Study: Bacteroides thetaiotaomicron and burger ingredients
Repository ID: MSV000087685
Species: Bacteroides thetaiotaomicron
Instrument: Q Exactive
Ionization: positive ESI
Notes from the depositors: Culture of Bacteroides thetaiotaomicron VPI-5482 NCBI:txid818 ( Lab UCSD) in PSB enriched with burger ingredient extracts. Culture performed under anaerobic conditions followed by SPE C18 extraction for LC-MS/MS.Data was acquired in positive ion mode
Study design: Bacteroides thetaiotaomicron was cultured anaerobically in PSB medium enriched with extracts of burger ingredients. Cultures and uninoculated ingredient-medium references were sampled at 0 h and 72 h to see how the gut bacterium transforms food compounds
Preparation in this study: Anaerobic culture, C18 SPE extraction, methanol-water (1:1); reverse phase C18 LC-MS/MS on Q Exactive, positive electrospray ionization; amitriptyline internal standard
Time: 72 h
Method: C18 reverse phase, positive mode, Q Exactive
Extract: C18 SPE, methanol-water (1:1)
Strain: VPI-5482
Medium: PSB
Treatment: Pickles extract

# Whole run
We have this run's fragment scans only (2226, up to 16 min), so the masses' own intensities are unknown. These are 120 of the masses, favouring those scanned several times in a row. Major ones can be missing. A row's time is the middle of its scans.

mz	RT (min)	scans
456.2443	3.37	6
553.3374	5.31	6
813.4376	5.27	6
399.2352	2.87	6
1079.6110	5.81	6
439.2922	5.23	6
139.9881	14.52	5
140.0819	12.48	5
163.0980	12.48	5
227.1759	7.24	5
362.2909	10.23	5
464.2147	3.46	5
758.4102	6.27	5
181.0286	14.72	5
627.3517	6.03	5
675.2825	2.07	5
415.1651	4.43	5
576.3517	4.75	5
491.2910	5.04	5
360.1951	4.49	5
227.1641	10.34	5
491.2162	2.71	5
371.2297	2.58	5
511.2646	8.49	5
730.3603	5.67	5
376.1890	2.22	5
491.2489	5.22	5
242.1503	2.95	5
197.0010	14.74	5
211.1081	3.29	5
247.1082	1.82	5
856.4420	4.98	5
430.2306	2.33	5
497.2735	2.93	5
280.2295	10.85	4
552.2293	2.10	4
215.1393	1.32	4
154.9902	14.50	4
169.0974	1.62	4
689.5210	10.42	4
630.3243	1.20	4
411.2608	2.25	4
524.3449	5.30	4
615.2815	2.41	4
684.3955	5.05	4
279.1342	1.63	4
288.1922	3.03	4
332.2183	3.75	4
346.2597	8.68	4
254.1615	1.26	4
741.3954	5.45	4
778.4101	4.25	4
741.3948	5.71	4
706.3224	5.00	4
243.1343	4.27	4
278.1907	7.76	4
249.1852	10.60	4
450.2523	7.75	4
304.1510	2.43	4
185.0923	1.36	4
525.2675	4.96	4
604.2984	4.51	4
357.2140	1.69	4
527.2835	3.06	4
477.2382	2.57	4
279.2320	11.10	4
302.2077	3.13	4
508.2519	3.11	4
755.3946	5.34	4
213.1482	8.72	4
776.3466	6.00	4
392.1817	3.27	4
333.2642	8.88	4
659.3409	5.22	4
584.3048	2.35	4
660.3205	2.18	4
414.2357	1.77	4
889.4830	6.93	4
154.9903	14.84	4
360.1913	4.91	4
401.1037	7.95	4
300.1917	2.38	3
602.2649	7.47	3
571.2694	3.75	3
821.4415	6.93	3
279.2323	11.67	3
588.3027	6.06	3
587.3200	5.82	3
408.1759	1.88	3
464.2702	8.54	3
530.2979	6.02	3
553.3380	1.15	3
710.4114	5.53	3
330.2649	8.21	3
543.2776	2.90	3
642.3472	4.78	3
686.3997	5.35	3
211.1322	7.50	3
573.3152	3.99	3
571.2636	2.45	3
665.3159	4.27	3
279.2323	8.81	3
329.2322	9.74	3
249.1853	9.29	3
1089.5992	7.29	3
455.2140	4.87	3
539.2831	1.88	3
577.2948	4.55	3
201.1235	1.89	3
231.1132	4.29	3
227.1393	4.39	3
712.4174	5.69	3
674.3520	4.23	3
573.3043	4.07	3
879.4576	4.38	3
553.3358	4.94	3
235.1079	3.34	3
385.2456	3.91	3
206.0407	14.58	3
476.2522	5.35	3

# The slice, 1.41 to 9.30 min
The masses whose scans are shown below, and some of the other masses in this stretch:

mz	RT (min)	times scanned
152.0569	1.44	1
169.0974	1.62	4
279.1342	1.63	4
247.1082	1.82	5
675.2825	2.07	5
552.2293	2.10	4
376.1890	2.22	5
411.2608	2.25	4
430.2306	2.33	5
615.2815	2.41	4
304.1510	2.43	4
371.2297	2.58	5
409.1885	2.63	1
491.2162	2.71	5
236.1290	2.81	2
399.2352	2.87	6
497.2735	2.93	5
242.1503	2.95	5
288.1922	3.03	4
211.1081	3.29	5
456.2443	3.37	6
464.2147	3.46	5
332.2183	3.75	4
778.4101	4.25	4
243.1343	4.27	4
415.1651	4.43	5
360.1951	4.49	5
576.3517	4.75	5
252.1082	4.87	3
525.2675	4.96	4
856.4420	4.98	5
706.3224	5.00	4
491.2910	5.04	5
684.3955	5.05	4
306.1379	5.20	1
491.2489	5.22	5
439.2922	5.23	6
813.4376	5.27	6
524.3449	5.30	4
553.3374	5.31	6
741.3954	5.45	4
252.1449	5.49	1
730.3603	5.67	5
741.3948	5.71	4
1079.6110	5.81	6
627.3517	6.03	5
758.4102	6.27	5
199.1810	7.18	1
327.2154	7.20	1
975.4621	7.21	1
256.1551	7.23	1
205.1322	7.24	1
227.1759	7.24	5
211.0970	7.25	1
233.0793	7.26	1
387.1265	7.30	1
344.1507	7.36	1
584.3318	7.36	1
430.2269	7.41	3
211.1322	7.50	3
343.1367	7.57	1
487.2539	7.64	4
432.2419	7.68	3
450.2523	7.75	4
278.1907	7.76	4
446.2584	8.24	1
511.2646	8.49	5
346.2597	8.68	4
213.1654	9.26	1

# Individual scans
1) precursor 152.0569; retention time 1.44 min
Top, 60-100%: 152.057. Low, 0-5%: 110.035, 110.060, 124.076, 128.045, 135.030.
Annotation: The ion is C5H6N5O+. Estimated probability 1.00.
Annotated peaks: 110.035 C4H4N3O+ loss of CH2N2 | 135.030 C5H3N4O+ loss of NH3 | 152.057 precursor

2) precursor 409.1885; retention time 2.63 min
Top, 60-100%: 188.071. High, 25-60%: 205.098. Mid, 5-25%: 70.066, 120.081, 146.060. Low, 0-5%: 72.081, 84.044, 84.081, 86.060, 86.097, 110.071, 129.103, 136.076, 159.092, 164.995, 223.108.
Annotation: The ion is C22H25N4O4+. Estimated probability 1.00. Class: Indoles and derivatives.
Annotated peaks: 70.066 C4H8N+ | 86.097 C5H12N+ | 120.081 C8H10N+ | 146.060 C9H8NO+ | 188.071 C11H10NO2+ | 205.098 C11H13N2O2+

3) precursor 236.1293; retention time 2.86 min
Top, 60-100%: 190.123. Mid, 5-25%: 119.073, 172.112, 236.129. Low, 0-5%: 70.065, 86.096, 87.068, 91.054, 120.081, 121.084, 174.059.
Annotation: Ion C13H18NO3+, likely [M+H]+ of C13H17NO3; structure open. Estimated probability 0.99. Class: Carboxylic acids and derivatives.
Annotated peaks: 119.073 C8H9N+• | 120.081 C8H10N+ | 172.112 C12H14N+ loss of CH2O2 + H2O | 190.123 C12H16NO+ loss of CH2O2 | 236.129 precursor
Chance of each structure for C13H17NO3 [M+H]+: CC(=O)C(C)NC(Cc1ccccc1)C(=O)O (in silico) (19%) | none of these (81%)

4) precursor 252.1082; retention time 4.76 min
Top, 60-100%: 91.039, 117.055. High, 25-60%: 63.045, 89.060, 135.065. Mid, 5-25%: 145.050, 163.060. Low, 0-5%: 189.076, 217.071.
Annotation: The ion is C9H18NO7+. Estimated probability 1.00. Class: Carboxylic acids and derivatives.
Annotated peaks: 63.045 C2H7O2+ | 89.060 C4H9O2+ | 91.039 C3H7O3+ | 117.055 C5H9O3+ | 135.065 C5H11O4+ | 145.050 C6H9O4+ | 163.060 C6H11O5+ loss of C3H7NO2 | 217.071 C9H13O6+ loss of H2O + NH3

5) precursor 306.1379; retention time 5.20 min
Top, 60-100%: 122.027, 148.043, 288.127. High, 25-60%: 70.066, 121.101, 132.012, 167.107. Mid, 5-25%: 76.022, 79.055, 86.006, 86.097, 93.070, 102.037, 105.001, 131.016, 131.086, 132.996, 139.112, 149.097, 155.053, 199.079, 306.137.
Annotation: Ion C13H24NO5S+, likely [M+H]+ of C13H23NO5S; structure open. Estimated probability 0.96. Class: Carboxylic acids and derivatives.
Annotated peaks: 70.066 C4H8N+ | 76.022 C2H6NS+ | 79.055 C6H7+ | 86.006 C3H4NS+ | 86.097 C5H12N+ | 93.070 C7H9+ | 102.037 C4H8NS+ | 105.001 C3H5O2S+ | 121.101 C9H13+ | 122.027 C3H8NO2S+ | 131.016 C5H7O2S+ | 131.086 C10H11+ | 132.012 C4H6NO2S+ | 132.996 C4H5O3S+ | 139.112 C9H15O+ | 148.043 C5H10NO2S+ | 149.097 C10H13O+ | 155.053 C8H11OS+ | 167.107 C10H15O2+ | 199.079 C10H15O2S+ | 288.127 C13H22NO4S+ loss of H2O | 306.137 precursor
Chance of each structure for C13H23NO5S [M+H]+: NC(CSC(CC=O)CCCCCCC(=O)O)C(=O)O (in silico) (10%) | O=C(O)CCCCCCCCC(=O)NC(CS)C(=O)O (in silico) (3%) | none of these (87%)

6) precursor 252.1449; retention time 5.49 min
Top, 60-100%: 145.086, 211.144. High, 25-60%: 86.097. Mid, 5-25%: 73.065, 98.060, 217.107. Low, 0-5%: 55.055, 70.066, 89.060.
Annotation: The ion is C10H22NO6+. Estimated probability 0.99.
Annotated peaks: 73.065 C4H9O+ | 145.086 C7H13O3+ | 217.107 C10H17O5+ loss of H2O + NH3

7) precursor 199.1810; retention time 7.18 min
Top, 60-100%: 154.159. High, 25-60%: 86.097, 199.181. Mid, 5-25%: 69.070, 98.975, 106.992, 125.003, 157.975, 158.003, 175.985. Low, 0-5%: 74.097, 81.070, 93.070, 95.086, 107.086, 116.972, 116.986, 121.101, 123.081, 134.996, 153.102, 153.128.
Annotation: Best ion formula, uncertain: C11H23N2O+. May be an in-source fragment. Estimated probability 0.76.
Annotated peaks: 69.070 C5H9+ | 86.097 C5H12N+ | 154.159 C10H20N+ loss of CH3NO | 199.181 precursor

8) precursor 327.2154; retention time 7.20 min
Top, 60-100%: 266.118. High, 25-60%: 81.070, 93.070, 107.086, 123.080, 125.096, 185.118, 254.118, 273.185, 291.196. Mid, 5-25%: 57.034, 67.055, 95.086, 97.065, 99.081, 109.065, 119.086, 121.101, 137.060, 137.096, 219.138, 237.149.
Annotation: The ion is C18H31O5+. Estimated probability 1.00.
Annotated peaks: 57.034 C3H5O+ | 67.055 C5H7+ | 81.070 C6H9+ | 93.070 C7H9+ | 95.086 C7H11+ | 97.065 C6H9O+ | 99.081 C6H11O+ | 107.086 C8H11+ | 109.065 C7H9O+ | 119.086 C9H11+ | 121.101 C9H13+ | 123.080 C8H11O+ | 125.096 C8H13O+ | 137.060 C8H9O2+ | 137.096 C9H13O+ | 185.118 C10H17O3+ | 237.149 C14H21O3+ loss of C4H10O2 | 273.185 C18H25O2+ loss of 3 H2O | 291.196 C18H27O3+ loss of 2 H2O

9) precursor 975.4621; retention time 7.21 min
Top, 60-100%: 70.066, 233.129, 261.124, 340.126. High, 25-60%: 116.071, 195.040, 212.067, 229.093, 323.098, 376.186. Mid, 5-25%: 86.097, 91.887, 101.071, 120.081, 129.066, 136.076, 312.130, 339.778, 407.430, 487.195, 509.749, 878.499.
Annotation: Ion C47H63N10O13+, likely [M+H]+ of C47H62N10O13; structure open. Estimated probability 0.86. Class: Polypeptides.
Annotated peaks: 70.066 C4H8N+ | 86.097 C5H12N+ | 101.071 C4H9N2O+ | 116.071 C5H10NO2+ | 120.081 C8H10N+ | 129.066 C5H9N2O2+ | 136.076 C8H10NO+ | 195.040 C8H7N2O4+ | 212.067 C8H10N3O4+ | 233.129 C13H17N2O2+ | 261.124 C14H17N2O3+ | 376.186 C19H26N3O5+

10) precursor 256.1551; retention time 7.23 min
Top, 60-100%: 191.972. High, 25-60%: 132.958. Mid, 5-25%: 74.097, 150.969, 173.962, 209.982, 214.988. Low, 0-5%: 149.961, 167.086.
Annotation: Likely inorganic or metal-containing ion. Estimated probability 0.80.

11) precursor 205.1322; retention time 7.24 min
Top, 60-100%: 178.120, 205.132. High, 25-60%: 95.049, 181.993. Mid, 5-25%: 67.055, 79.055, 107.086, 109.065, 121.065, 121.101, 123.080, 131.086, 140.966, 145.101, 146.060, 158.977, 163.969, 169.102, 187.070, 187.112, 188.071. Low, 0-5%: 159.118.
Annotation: Best ion formula, uncertain: C10H18N2NaO+. Another ion of the same compound would help confirm this. Estimated probability 0.65.
Annotated peaks: 67.055 C5H7+ | 79.055 C6H7+ | 95.049 C6H7O+ | 107.086 C8H11+ loss of C2H7N2NaO | 109.065 C7H9O+ loss of C3H9N2Na | 121.065 C8H9O+ | 121.101 C9H13+ loss of CH5N2NaO | 123.080 C8H11O+ loss of C2H7N2Na | 131.086 C10H11+ | 178.120 C9H17NNaO+ loss of HCN | 205.132 precursor

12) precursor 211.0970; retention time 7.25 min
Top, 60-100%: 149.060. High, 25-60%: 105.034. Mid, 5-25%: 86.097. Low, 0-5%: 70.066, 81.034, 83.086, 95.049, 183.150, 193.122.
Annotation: [M+H]+ of C11H14O4, probably 2-(2-Hydroxyethoxy)ethyl benzoate, O=C(OCCOCCO)c1ccccc1. Estimated probability 0.73. Class: Benzene and substituted derivatives.
Annotated peaks: 105.034 C7H5O+ benzoyl | 149.060 C9H9O2+ (piece *CCOC(=O)c1ccccc1)
Chance of each structure for C11H14O4 [M+H]+: 2-(2-Hydroxyethoxy)ethyl benzoate, O=C(OCCOCCO)c1ccccc1 (73%) | none of these (27%)

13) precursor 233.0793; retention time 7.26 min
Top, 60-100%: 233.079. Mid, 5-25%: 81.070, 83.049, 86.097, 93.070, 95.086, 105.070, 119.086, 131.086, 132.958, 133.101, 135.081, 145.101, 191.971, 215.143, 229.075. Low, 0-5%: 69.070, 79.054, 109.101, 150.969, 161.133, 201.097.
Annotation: Comes out with scan 12, and the two masses fit one molecule, C11H14O4, as [M+H]+ there and [M+Na]+ here. Without that clue: Small ions: 145.101 C11H13+, 135.081 C9H11O+, 133.101 C10H13+, 131.086 C10H11+, 119.086 C9H11+, 109.101 C8H13+, 105.070 C8H9+, 95.086 C7H11+, 93.070 C7H9+, 86.097 C5H12N+, 83.049 C5H7O+, 81.070 C6H9+, 79.054 C6H7+, 69.070 C5H9+.

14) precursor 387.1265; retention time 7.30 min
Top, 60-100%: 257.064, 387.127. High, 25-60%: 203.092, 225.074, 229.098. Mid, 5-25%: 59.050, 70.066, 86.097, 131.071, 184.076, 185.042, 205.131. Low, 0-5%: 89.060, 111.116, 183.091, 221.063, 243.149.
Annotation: Mass differences fit C6H10O5 to 225.074. Small ions: 131.071 C6H11O3+, 89.060 C4H9O2+, 86.097 C5H12N+, 70.066 C4H8N+, 59.050 C3H7O+.

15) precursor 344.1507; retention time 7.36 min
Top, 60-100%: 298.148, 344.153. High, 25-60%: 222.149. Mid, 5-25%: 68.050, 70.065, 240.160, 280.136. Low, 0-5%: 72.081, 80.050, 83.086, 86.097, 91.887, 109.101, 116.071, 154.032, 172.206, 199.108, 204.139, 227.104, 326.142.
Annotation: Best ion formula, uncertain: C16H26NO5S+. Estimated probability 0.76.
Annotated peaks: 68.050 C4H6N+ | 70.065 C4H8N+ | 154.032 C7H8NOS+ | 222.149 C13H20NO2+ | 240.160 C13H22NO3+ | 280.136 C15H22NO2S+ loss of CH2O2 + H2O | 298.148 C15H24NO3S+ loss of CH2O2 | 326.142 C16H24NO4S+ loss of H2O | 344.153 precursor

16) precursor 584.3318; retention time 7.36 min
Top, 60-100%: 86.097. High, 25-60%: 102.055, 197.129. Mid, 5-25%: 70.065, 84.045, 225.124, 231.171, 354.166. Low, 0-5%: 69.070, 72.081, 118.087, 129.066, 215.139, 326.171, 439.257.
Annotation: Ion C27H46N5O9+, likely [M+H]+ of C27H45N5O9; structure open. Estimated probability 0.85.
Annotated peaks: 69.070 C5H9+ | 70.065 C4H8N+ | 72.081 C4H10N+ | 84.045 C4H6NO+ | 86.097 C5H12N+ | 102.055 C4H8NO2+ | 118.087 C5H12NO2+ | 129.066 C5H9N2O2+ | 197.129 C10H17N2O2+ | 225.124 C11H17N2O3+ | 231.171 C11H23N2O3+ | 354.166 C16H24N3O6+
Chance of each structure for C27H45N5O9 [M+H]+: CCC(C)C(NC(=O)C1CCC(=O)N1)C(=O)NC(CCC(=O)O)C(=O)NC(C(=O)NC(C(=O)O)C(C)C)C(C)CC (in silico) (15%) | none of these (85%)

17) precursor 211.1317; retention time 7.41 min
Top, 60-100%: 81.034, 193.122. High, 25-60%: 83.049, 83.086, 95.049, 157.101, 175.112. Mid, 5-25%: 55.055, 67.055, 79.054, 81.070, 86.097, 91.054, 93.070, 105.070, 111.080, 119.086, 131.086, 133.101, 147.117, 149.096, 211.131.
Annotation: Mass differences fit H2O to 193.122, 2 H2O to 175.112, CH2O2 + H2O to 147.117. Small ions: 149.096 C10H13O+, 147.117 C11H15+, 133.101 C10H13+, 119.086 C9H11+, 111.080 C7H11O+, 105.070 C8H9+, 95.049 C6H7O+, 93.070 C7H9+, 91.054 C7H7+, 86.097 C5H12N+, 83.086 C6H11+, 83.049 C5H7O+, 81.070 C6H9+, 81.034 C5H5O+, 79.054 C6H7+, 67.055 C5H7+, 55.055 C4H7+.

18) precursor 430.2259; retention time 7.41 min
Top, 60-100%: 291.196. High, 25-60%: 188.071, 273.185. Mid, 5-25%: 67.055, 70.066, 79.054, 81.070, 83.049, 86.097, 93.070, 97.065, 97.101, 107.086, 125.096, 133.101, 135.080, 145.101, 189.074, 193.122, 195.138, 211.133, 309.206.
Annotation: Ion C21H36NO6S+, likely [M+H]+ of C21H35NO6S; structure open. Estimated probability 0.77.
Annotated peaks: 67.055 C5H7+ | 70.066 C4H8N+ | 79.054 C6H7+ | 81.070 C6H9+ | 83.049 C5H7O+ | 86.097 C5H12N+ | 93.070 C7H9+ | 97.065 C6H9O+ | 97.101 C7H13+ | 107.086 C8H11+ | 125.096 C8H13O+ | 133.101 C10H13+ | 135.080 C9H11O+ | 145.101 C11H13+ | 188.071 C11H10NO2+ | 189.074 C12H13S+ | 193.122 C12H17O2+ | 195.138 C12H19O2+ | 211.133 C12H19O3+ | 273.185 C18H25O2+ | 291.196 C18H27O3+ | 309.206 C18H29O4+

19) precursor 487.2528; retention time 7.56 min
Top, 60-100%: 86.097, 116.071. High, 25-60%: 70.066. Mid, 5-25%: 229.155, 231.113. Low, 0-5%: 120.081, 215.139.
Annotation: Best ion formula, uncertain: C25H35N4O6+. Estimated probability 0.66.
Annotated peaks: 70.066 C4H8N+ | 86.097 C5H12N+ | 116.071 C5H10NO2+ | 120.081 C8H10N+ | 229.155 C11H21N2O3+ | 231.113 C13H15N2O2+
Chance of each structure for C25H34N4O6 [M+H]+: CC(C)CC(NC(=O)C(Cc1ccccc1)NC(=O)C1CCC(=O)N1)C(=O)N1CCCC1C(=O)O (in silico) (14%) | none of these (86%)

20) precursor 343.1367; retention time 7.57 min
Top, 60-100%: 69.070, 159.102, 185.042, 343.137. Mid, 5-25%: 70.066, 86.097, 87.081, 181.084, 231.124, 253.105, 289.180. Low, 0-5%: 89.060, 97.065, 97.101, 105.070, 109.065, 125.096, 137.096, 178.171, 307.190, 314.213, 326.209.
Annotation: Mass differences fit C6H10O5 to 181.084. Small ions: 159.102 C8H15O3+, 137.096 C9H13O+, 125.096 C8H13O+, 109.065 C7H9O+, 97.065 C6H9O+, 89.060 C4H9O2+, 87.081 C5H11O+, 86.097 C5H12N+, 70.066 C4H8N+, 69.070 C5H9+.

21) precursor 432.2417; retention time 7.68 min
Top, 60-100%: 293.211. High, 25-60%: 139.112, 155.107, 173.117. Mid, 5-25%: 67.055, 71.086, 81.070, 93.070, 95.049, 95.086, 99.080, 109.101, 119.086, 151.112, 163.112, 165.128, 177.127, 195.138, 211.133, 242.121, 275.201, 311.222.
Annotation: Best ion formula, uncertain: C21H38NO6S+. A better scan would help confirm this. Estimated probability 0.76.
Annotated peaks: 67.055 C5H7+ | 71.086 C5H11+ | 81.070 C6H9+ | 93.070 C7H9+ | 95.049 C6H7O+ | 95.086 C7H11+ | 99.080 C6H11O+ | 109.101 C8H13+ | 119.086 C9H11+ | 139.112 C9H15O+ | 151.112 C10H15O+ | 155.107 C9H15O2+ | 163.112 C11H15O+ | 165.128 C11H17O+ | 173.117 C9H17O3+ | 177.127 C12H17O+ | 195.138 C12H19O2+ | 211.133 C12H19O3+ | 242.121 C12H20NO2S+ | 275.201 C18H27O2+ | 293.211 C18H29O3+ | 311.222 C18H31O4+

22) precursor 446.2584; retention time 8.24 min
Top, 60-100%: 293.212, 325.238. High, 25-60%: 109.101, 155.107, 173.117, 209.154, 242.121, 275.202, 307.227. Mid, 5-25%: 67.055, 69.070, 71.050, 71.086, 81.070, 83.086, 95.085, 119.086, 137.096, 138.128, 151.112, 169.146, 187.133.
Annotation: Small ions: 173.117 C9H17O3+, 155.107 C9H15O2+, 151.112 C10H15O+, 138.128 C9H16N+, 137.096 C9H13O+, 119.086 C9H11+, 109.101 C8H13+, 95.085 C7H11+, 83.086 C6H11+, 81.070 C6H9+, 71.086 C5H11+, 71.050 C4H7O+, 69.070 C5H9+, 67.055 C5H7+. Candidate ion formulas, none certain: C22H40NO6S+ 0.44.

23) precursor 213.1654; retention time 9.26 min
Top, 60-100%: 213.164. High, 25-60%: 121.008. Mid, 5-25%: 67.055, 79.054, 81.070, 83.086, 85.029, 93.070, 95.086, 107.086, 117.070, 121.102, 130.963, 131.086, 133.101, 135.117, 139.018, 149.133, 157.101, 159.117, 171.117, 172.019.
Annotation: Possibly a dimer of the ion at 107.086. Small ions: 171.117 C13H15+, 159.117 C12H15+, 157.101 C12H13+, 135.117 C10H15+, 133.101 C10H13+, 131.086 C10H11+, 121.102 C9H13+, 117.070 C9H9+, 107.086 C8H11+, 95.086 C7H11+, 93.070 C7H9+, 83.086 C6H11+, 81.070 C6H9+, 79.054 C6H7+, 67.055 C5H7+.

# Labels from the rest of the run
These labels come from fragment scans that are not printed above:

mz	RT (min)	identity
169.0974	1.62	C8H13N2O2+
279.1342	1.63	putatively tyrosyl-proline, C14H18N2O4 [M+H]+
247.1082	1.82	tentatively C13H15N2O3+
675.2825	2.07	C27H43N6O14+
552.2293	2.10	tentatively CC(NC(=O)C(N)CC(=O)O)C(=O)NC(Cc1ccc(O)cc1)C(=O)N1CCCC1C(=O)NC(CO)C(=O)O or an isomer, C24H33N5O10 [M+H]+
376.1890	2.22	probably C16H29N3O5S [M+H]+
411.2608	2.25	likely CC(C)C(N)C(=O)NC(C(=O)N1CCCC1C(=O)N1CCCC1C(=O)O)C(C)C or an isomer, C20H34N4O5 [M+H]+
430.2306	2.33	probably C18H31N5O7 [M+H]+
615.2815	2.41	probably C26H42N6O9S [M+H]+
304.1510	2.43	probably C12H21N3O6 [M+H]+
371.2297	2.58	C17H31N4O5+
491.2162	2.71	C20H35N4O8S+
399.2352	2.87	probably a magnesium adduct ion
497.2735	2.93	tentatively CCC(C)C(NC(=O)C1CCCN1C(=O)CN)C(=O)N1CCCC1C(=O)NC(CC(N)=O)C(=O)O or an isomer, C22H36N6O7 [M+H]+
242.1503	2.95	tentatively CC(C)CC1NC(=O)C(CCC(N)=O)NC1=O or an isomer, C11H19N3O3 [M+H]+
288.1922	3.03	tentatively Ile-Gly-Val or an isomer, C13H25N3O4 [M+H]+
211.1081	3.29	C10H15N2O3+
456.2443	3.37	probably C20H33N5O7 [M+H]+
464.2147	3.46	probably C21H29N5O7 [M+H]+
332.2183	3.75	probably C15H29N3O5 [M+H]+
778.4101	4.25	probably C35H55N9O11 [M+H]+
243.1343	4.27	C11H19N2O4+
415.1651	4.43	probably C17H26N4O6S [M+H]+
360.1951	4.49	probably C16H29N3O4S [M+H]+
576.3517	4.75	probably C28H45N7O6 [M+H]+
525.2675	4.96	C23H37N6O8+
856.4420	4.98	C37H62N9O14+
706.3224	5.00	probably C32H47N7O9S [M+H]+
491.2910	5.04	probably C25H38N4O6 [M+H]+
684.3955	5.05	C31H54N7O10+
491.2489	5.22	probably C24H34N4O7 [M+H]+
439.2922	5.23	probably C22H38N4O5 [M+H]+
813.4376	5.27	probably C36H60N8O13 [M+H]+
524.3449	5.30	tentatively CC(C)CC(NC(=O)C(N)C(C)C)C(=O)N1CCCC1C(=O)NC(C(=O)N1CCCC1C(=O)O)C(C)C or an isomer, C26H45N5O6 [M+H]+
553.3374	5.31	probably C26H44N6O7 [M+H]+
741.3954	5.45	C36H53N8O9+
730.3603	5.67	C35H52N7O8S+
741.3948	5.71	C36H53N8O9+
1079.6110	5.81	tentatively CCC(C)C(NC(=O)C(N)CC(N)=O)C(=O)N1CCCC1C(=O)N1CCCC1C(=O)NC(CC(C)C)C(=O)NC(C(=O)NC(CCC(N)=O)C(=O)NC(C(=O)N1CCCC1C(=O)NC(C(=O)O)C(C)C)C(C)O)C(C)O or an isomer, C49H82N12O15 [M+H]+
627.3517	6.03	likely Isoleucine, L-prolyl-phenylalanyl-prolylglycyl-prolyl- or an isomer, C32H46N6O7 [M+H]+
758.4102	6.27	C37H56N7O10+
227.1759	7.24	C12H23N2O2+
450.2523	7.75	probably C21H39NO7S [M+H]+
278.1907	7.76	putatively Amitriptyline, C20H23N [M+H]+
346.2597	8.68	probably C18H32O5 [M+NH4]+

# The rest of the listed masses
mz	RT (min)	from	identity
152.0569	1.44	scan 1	C5H6N5O+
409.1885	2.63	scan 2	C22H25N4O4+
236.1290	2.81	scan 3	probably C13H17NO3 [M+H]+
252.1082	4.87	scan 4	C9H18NO7+
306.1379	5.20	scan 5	probably C13H23NO5S [M+H]+
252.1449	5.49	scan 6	C10H22NO6+
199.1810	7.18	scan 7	tentatively C11H23N2O+
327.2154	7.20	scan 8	C18H31O5+
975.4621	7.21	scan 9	probably C47H62N10O13 [M+H]+
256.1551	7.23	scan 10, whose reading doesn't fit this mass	unlabelled
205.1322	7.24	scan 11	tentatively C10H18N2NaO+
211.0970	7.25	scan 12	likely 2-(2-Hydroxyethoxy)ethyl benzoate, C11H14O4 [M+H]+, usually a lab contaminant
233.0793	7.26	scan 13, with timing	probably [M+Na]+ of the molecule that gives 211.0970 (likely 2-(2-Hydroxyethoxy)ethyl benzoate), usually a lab contaminant
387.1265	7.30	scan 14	unlabelled
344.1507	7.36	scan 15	tentatively C16H26NO5S+
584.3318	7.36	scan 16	probably C27H45N5O9 [M+H]+
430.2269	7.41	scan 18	probably C21H35NO6S [M+H]+
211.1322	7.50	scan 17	unlabelled
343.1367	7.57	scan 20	unlabelled
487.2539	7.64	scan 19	tentatively C25H35N4O6+
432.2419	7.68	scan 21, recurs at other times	tentatively C21H38NO6S+ (perhaps background, or a peak's tail)
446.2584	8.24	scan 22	unlabelled
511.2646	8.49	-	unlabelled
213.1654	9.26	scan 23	unlabelled

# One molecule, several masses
- At 7.25 min, 2 masses probably come from one molecule, likely 2-(2-Hydroxyethoxy)ethyl benzoate (C11H14O4), usually a lab contaminant: 211.0970 [M+H]+ and 233.0793 [M+Na]+.